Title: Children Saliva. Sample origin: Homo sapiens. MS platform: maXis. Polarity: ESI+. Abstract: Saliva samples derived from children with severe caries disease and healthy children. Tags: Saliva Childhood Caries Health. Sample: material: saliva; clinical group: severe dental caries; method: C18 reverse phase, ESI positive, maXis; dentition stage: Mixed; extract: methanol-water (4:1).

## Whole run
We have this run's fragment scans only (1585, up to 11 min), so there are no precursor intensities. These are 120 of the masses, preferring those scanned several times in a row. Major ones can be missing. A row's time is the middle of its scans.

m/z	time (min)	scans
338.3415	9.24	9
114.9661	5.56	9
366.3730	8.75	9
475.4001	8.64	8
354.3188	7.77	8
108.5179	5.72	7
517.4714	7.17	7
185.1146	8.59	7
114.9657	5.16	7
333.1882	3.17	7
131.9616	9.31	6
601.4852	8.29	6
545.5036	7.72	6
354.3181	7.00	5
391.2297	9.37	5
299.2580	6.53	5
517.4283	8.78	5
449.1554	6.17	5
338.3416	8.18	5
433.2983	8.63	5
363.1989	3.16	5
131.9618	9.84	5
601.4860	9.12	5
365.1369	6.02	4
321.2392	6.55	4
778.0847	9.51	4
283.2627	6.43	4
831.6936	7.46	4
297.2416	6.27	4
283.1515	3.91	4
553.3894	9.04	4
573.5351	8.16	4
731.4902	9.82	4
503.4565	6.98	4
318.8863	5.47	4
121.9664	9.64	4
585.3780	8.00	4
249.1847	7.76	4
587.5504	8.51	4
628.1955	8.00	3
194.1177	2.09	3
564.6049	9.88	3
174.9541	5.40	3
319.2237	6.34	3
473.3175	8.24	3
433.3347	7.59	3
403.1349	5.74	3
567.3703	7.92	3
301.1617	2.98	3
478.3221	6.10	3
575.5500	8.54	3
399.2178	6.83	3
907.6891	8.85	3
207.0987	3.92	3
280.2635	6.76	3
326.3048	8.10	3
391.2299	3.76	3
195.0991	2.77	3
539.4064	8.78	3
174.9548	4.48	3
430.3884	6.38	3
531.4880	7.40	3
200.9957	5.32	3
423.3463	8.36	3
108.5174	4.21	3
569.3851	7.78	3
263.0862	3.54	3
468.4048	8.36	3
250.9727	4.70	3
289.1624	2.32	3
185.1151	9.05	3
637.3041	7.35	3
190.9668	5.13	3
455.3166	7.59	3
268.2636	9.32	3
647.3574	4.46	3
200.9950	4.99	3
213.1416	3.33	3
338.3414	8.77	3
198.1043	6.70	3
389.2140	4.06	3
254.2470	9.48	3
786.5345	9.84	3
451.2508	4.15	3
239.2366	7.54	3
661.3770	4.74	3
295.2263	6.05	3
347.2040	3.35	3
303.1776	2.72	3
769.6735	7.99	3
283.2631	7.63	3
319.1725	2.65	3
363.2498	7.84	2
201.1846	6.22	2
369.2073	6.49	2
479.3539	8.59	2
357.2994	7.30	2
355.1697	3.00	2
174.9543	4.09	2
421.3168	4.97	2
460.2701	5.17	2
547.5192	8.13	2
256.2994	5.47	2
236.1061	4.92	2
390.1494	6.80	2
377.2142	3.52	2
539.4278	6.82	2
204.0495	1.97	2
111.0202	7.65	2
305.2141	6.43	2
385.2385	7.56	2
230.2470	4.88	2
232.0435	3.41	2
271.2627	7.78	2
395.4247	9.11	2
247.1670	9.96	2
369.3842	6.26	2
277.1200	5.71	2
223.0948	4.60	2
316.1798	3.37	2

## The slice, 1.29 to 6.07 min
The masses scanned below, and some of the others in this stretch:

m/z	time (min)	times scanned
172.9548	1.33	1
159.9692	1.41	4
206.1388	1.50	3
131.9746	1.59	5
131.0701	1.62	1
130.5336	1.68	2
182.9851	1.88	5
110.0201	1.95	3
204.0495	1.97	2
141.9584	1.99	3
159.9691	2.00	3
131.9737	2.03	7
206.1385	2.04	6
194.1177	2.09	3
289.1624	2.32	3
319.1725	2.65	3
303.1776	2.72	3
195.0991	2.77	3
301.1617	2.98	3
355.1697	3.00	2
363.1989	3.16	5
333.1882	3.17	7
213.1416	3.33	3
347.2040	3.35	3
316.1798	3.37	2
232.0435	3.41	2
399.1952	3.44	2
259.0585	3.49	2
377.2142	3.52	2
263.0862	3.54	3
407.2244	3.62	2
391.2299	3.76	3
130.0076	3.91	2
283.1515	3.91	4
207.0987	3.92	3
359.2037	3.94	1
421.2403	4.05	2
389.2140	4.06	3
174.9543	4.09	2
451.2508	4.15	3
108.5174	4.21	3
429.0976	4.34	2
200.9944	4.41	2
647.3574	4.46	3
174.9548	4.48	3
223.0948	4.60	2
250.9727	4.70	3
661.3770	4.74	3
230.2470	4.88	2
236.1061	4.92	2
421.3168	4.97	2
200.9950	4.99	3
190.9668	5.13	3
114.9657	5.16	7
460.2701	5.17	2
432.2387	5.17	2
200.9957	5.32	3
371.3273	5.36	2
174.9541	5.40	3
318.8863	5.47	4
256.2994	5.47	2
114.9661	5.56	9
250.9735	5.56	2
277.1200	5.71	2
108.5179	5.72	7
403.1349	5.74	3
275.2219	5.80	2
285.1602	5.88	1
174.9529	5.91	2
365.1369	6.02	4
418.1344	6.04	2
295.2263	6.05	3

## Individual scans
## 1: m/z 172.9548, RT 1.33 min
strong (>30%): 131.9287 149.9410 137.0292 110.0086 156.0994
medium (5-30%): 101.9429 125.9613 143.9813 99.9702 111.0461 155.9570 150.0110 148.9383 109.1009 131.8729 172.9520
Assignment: Reads as inorganic or metal-containing ion. This scan alone may not settle the call. (p = 0.78)

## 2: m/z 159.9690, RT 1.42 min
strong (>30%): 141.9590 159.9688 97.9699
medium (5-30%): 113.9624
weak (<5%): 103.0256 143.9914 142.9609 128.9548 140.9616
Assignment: Reads as inorganic or metal-containing ion. (p = 0.80)

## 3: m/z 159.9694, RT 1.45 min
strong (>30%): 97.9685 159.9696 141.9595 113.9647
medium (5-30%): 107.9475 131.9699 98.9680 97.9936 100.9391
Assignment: Reads as inorganic or metal-containing ion. (p = 0.80)

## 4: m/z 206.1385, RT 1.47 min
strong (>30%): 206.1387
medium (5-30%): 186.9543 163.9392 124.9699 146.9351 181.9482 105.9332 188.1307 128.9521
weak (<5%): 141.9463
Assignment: Best ion formula, uncertain: C9H20NO4+. This scan alone may not settle the call.

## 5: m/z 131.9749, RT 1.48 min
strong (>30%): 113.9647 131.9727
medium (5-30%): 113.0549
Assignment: Best ion formula, uncertain: C3H2NO3S+. (p = 0.83).
Peak formulas, by exact mass: 113.9647 = C3NO2S+ (loss of H2O)

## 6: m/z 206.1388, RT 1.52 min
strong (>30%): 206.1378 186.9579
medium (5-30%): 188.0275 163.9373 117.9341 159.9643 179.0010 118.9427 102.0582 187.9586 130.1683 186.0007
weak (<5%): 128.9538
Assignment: Best ion formula, uncertain: C9H20NO4+. This scan alone may not settle the call. Some main peaks are unassigned, so the spectrum may be mixed.

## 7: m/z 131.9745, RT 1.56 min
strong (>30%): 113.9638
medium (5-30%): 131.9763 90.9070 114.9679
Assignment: Best ion formula, uncertain: C3H2NO3S+. This scan alone may not settle the call. (p = 0.78).
Peak formulas, by exact mass: 131.9763 = C3H2NO3S+ (precursor); 113.9638 = C3NO2S+ (loss of H2O)

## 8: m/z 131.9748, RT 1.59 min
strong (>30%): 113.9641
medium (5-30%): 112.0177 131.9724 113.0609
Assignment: Best ion formula, uncertain: C3H2NO3S+. This scan alone may not settle the call. (p = 0.80).
Peak formulas, by exact mass: 113.9641 = C3NO2S+ (loss of H2O)

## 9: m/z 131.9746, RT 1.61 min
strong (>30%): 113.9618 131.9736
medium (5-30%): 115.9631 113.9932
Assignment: Best ion formula, uncertain: C3H2NO3S+. This scan alone may not settle the call.

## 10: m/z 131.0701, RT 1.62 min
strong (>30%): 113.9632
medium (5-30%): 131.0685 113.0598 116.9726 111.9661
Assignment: Ion C6H11O3+, likely [M+H]+ of C6H10O3; structure open. Some main peaks are unassigned, so the spectrum may be mixed.

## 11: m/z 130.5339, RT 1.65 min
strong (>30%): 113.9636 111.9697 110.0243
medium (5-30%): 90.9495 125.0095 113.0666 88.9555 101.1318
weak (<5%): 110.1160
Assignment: No confident match or formula.

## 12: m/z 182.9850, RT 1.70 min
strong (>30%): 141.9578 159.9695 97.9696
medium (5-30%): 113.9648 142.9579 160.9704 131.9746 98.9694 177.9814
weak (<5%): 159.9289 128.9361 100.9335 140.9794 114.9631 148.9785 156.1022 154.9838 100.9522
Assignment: Reads as inorganic or metal-containing ion. (p = 0.80)

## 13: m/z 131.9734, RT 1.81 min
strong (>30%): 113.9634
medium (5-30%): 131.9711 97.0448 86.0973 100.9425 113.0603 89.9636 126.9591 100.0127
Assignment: Probably not a sample metabolite as such: iron adduct ion, FeC2H6NO2+. This scan alone may not settle the call. (p = 0.94)

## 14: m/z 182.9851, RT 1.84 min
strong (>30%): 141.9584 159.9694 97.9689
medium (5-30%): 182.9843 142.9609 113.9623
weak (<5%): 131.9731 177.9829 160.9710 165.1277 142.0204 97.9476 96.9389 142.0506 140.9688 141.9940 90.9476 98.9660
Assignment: Reads as inorganic or metal-containing ion. (p = 0.80)

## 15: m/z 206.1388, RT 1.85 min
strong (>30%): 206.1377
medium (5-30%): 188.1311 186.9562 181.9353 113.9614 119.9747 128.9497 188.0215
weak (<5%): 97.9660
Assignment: Best ion formula, uncertain: C9H20NO4+.

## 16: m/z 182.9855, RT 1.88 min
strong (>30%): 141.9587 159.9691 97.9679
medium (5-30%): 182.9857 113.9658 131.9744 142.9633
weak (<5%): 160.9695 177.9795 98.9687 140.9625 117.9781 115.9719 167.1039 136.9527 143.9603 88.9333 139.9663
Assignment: Reads as inorganic or metal-containing ion. (p = 0.80)

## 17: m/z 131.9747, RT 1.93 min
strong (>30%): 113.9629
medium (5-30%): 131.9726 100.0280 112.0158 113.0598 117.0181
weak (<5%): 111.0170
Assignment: Best ion formula, uncertain: C3H2NO3S+. This scan alone may not settle the call.

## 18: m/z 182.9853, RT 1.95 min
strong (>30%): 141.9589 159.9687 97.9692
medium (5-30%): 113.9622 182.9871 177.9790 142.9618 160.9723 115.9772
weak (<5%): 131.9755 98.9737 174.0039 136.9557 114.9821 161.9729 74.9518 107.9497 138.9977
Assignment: Reads as inorganic or metal-containing ion. (p = 0.80)

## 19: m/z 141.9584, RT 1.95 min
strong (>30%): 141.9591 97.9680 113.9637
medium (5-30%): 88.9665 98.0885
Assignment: Best ion formula, uncertain: C4NO3S+. This ion alone may not settle the call.

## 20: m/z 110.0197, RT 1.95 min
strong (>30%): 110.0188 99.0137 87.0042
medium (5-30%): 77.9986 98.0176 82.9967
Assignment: Reads as inorganic or metal-containing ion. This scan alone may not settle the call. (p = 0.70)

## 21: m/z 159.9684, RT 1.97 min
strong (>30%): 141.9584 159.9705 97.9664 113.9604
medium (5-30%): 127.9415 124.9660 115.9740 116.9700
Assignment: Reads as inorganic or metal-containing ion. This scan alone may not settle the call. (p = 0.76)

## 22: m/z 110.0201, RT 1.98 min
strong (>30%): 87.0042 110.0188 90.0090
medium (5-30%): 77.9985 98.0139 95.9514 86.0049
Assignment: Reads as inorganic or metal-containing ion. This scan alone may not settle the call. (p = 0.77)

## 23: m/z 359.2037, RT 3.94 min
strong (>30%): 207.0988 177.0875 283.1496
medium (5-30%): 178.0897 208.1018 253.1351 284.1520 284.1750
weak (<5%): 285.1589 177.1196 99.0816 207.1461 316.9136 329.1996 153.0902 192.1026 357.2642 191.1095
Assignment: Ion formula C14H27N6O5+; adduct and structure open. (p = 0.97). Class: Organonitrogen compounds.
Peak formulas, by exact mass: 283.1496 = C11H19N6O3+ (loss of C3H8O2); 207.0988 = C7H15N2O5+

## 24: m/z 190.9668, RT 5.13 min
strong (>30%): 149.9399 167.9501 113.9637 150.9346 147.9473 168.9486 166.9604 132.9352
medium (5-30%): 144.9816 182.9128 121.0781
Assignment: Reads as inorganic or metal-containing ion. This scan alone may not settle the call. (p = 0.76)

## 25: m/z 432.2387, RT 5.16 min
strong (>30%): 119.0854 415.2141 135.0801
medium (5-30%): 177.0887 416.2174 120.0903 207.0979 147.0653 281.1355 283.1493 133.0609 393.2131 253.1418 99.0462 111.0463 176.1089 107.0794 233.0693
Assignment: Best ion formula, uncertain: C24H34NO6+. (p = 0.68).
Peak formulas, by exact mass: 415.2141 = C24H31O6+ (loss of NH3); 283.1493 = C22H19+; 253.1418 = C14H21O4+; 147.0653 = C6H11O4+; 135.0801 = C9H11O+; 119.0854 = C9H11+

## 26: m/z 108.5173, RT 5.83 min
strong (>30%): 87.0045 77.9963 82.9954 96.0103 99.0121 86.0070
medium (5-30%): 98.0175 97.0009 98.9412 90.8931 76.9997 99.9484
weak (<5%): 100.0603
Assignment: Reads as inorganic or metal-containing ion. This scan alone may not settle the call. (p = 0.78)

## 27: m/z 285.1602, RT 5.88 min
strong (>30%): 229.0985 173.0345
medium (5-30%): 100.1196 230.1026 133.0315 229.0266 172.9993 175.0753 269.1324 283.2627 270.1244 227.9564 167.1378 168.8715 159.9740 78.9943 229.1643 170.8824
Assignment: Best ion formula, uncertain: C15H26O3P+. This scan alone may not settle the call.

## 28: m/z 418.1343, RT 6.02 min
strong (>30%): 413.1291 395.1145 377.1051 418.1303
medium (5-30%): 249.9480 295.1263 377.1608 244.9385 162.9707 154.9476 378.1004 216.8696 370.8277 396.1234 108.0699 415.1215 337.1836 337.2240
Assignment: Unknown.

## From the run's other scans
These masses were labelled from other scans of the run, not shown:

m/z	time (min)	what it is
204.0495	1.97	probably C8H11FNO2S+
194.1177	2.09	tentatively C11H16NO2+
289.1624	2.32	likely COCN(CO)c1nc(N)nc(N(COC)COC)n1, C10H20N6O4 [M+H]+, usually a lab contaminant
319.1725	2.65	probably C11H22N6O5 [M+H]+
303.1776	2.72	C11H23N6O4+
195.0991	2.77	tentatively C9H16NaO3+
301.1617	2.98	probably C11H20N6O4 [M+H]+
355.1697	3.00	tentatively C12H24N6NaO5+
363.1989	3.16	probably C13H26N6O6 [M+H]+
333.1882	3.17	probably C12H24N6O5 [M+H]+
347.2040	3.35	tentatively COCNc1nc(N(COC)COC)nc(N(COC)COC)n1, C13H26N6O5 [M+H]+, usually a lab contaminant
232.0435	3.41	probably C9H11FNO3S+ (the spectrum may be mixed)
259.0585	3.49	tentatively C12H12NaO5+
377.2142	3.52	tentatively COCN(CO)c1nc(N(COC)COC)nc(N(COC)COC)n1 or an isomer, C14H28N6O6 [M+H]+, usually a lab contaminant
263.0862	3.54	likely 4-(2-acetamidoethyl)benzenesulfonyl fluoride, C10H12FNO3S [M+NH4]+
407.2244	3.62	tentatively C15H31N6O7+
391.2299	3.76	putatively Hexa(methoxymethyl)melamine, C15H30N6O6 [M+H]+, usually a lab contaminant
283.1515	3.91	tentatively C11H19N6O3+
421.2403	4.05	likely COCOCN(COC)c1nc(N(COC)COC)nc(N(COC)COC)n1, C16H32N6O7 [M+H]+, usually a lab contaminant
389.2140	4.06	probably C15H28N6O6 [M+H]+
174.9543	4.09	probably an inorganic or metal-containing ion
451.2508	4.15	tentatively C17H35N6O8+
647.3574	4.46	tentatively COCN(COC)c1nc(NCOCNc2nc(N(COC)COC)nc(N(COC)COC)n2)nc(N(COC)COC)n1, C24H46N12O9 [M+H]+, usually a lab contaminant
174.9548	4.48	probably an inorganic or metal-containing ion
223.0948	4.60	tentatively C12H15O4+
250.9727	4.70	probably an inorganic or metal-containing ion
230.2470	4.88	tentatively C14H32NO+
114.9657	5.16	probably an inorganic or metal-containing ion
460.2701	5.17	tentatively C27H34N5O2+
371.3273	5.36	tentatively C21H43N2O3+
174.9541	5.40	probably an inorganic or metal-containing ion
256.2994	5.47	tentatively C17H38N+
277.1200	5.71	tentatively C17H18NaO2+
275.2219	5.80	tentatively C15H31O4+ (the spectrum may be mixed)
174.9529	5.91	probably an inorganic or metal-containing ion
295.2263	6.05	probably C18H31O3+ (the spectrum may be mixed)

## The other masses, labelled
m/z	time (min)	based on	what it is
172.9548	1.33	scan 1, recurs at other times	probably an inorganic or metal-containing ion (perhaps background, or a peak's tail)
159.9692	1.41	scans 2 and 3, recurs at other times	probably an inorganic or metal-containing ion (perhaps background, or a peak's tail)
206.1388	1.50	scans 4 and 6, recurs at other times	tentatively C9H20NO4+ (perhaps background, or a peak's tail)
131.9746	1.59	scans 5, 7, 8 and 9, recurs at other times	tentatively C3H2NO3S+ (perhaps background, or a peak's tail)
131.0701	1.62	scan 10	probably C6H10O3 [M+H]+ (the spectrum may be mixed)
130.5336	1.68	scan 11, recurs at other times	unknown (perhaps background, or a peak's tail)
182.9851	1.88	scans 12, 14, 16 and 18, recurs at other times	probably an inorganic or metal-containing ion (perhaps background, or a peak's tail)
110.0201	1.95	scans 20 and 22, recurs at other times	probably an inorganic or metal-containing ion (perhaps background, or a peak's tail)
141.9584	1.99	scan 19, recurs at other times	tentatively C4NO3S+ (perhaps background, or a peak's tail)
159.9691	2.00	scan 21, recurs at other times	probably an inorganic or metal-containing ion (perhaps background, or a peak's tail)
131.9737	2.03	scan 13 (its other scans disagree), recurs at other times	probably an iron adduct ion (perhaps background, or a peak's tail)
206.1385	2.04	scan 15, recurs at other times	tentatively C9H20NO4+ (perhaps background, or a peak's tail)
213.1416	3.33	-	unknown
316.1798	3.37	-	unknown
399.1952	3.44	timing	probably [M+Na]+ of the molecule that gives 377.2142 (tentatively COCN(CO)c1nc(N(COC)COC)nc(N(COC)COC)n1 or an isomer), usually a lab contaminant
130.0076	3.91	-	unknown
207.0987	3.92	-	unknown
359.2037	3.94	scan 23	C14H27N6O5+
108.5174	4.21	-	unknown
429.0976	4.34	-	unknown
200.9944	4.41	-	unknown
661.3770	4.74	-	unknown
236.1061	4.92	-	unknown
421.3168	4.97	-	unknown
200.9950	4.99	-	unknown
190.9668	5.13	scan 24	probably an inorganic or metal-containing ion
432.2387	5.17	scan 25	tentatively C24H34NO6+
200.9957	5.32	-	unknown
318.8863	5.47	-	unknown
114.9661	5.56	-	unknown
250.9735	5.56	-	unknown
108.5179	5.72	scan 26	probably an inorganic or metal-containing ion
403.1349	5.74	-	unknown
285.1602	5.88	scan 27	tentatively C15H26O3P+
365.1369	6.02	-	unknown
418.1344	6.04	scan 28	unknown

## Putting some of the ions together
- At 3.52 min, 2 masses probably come from one molecule, tentatively COCN(CO)c1nc(N(COC)COC)nc(N(COC)COC)n1 or an isomer (C14H28N6O6), usually a lab contaminant: 377.2142 [M+H]+ and 399.1952 [M+Na]+.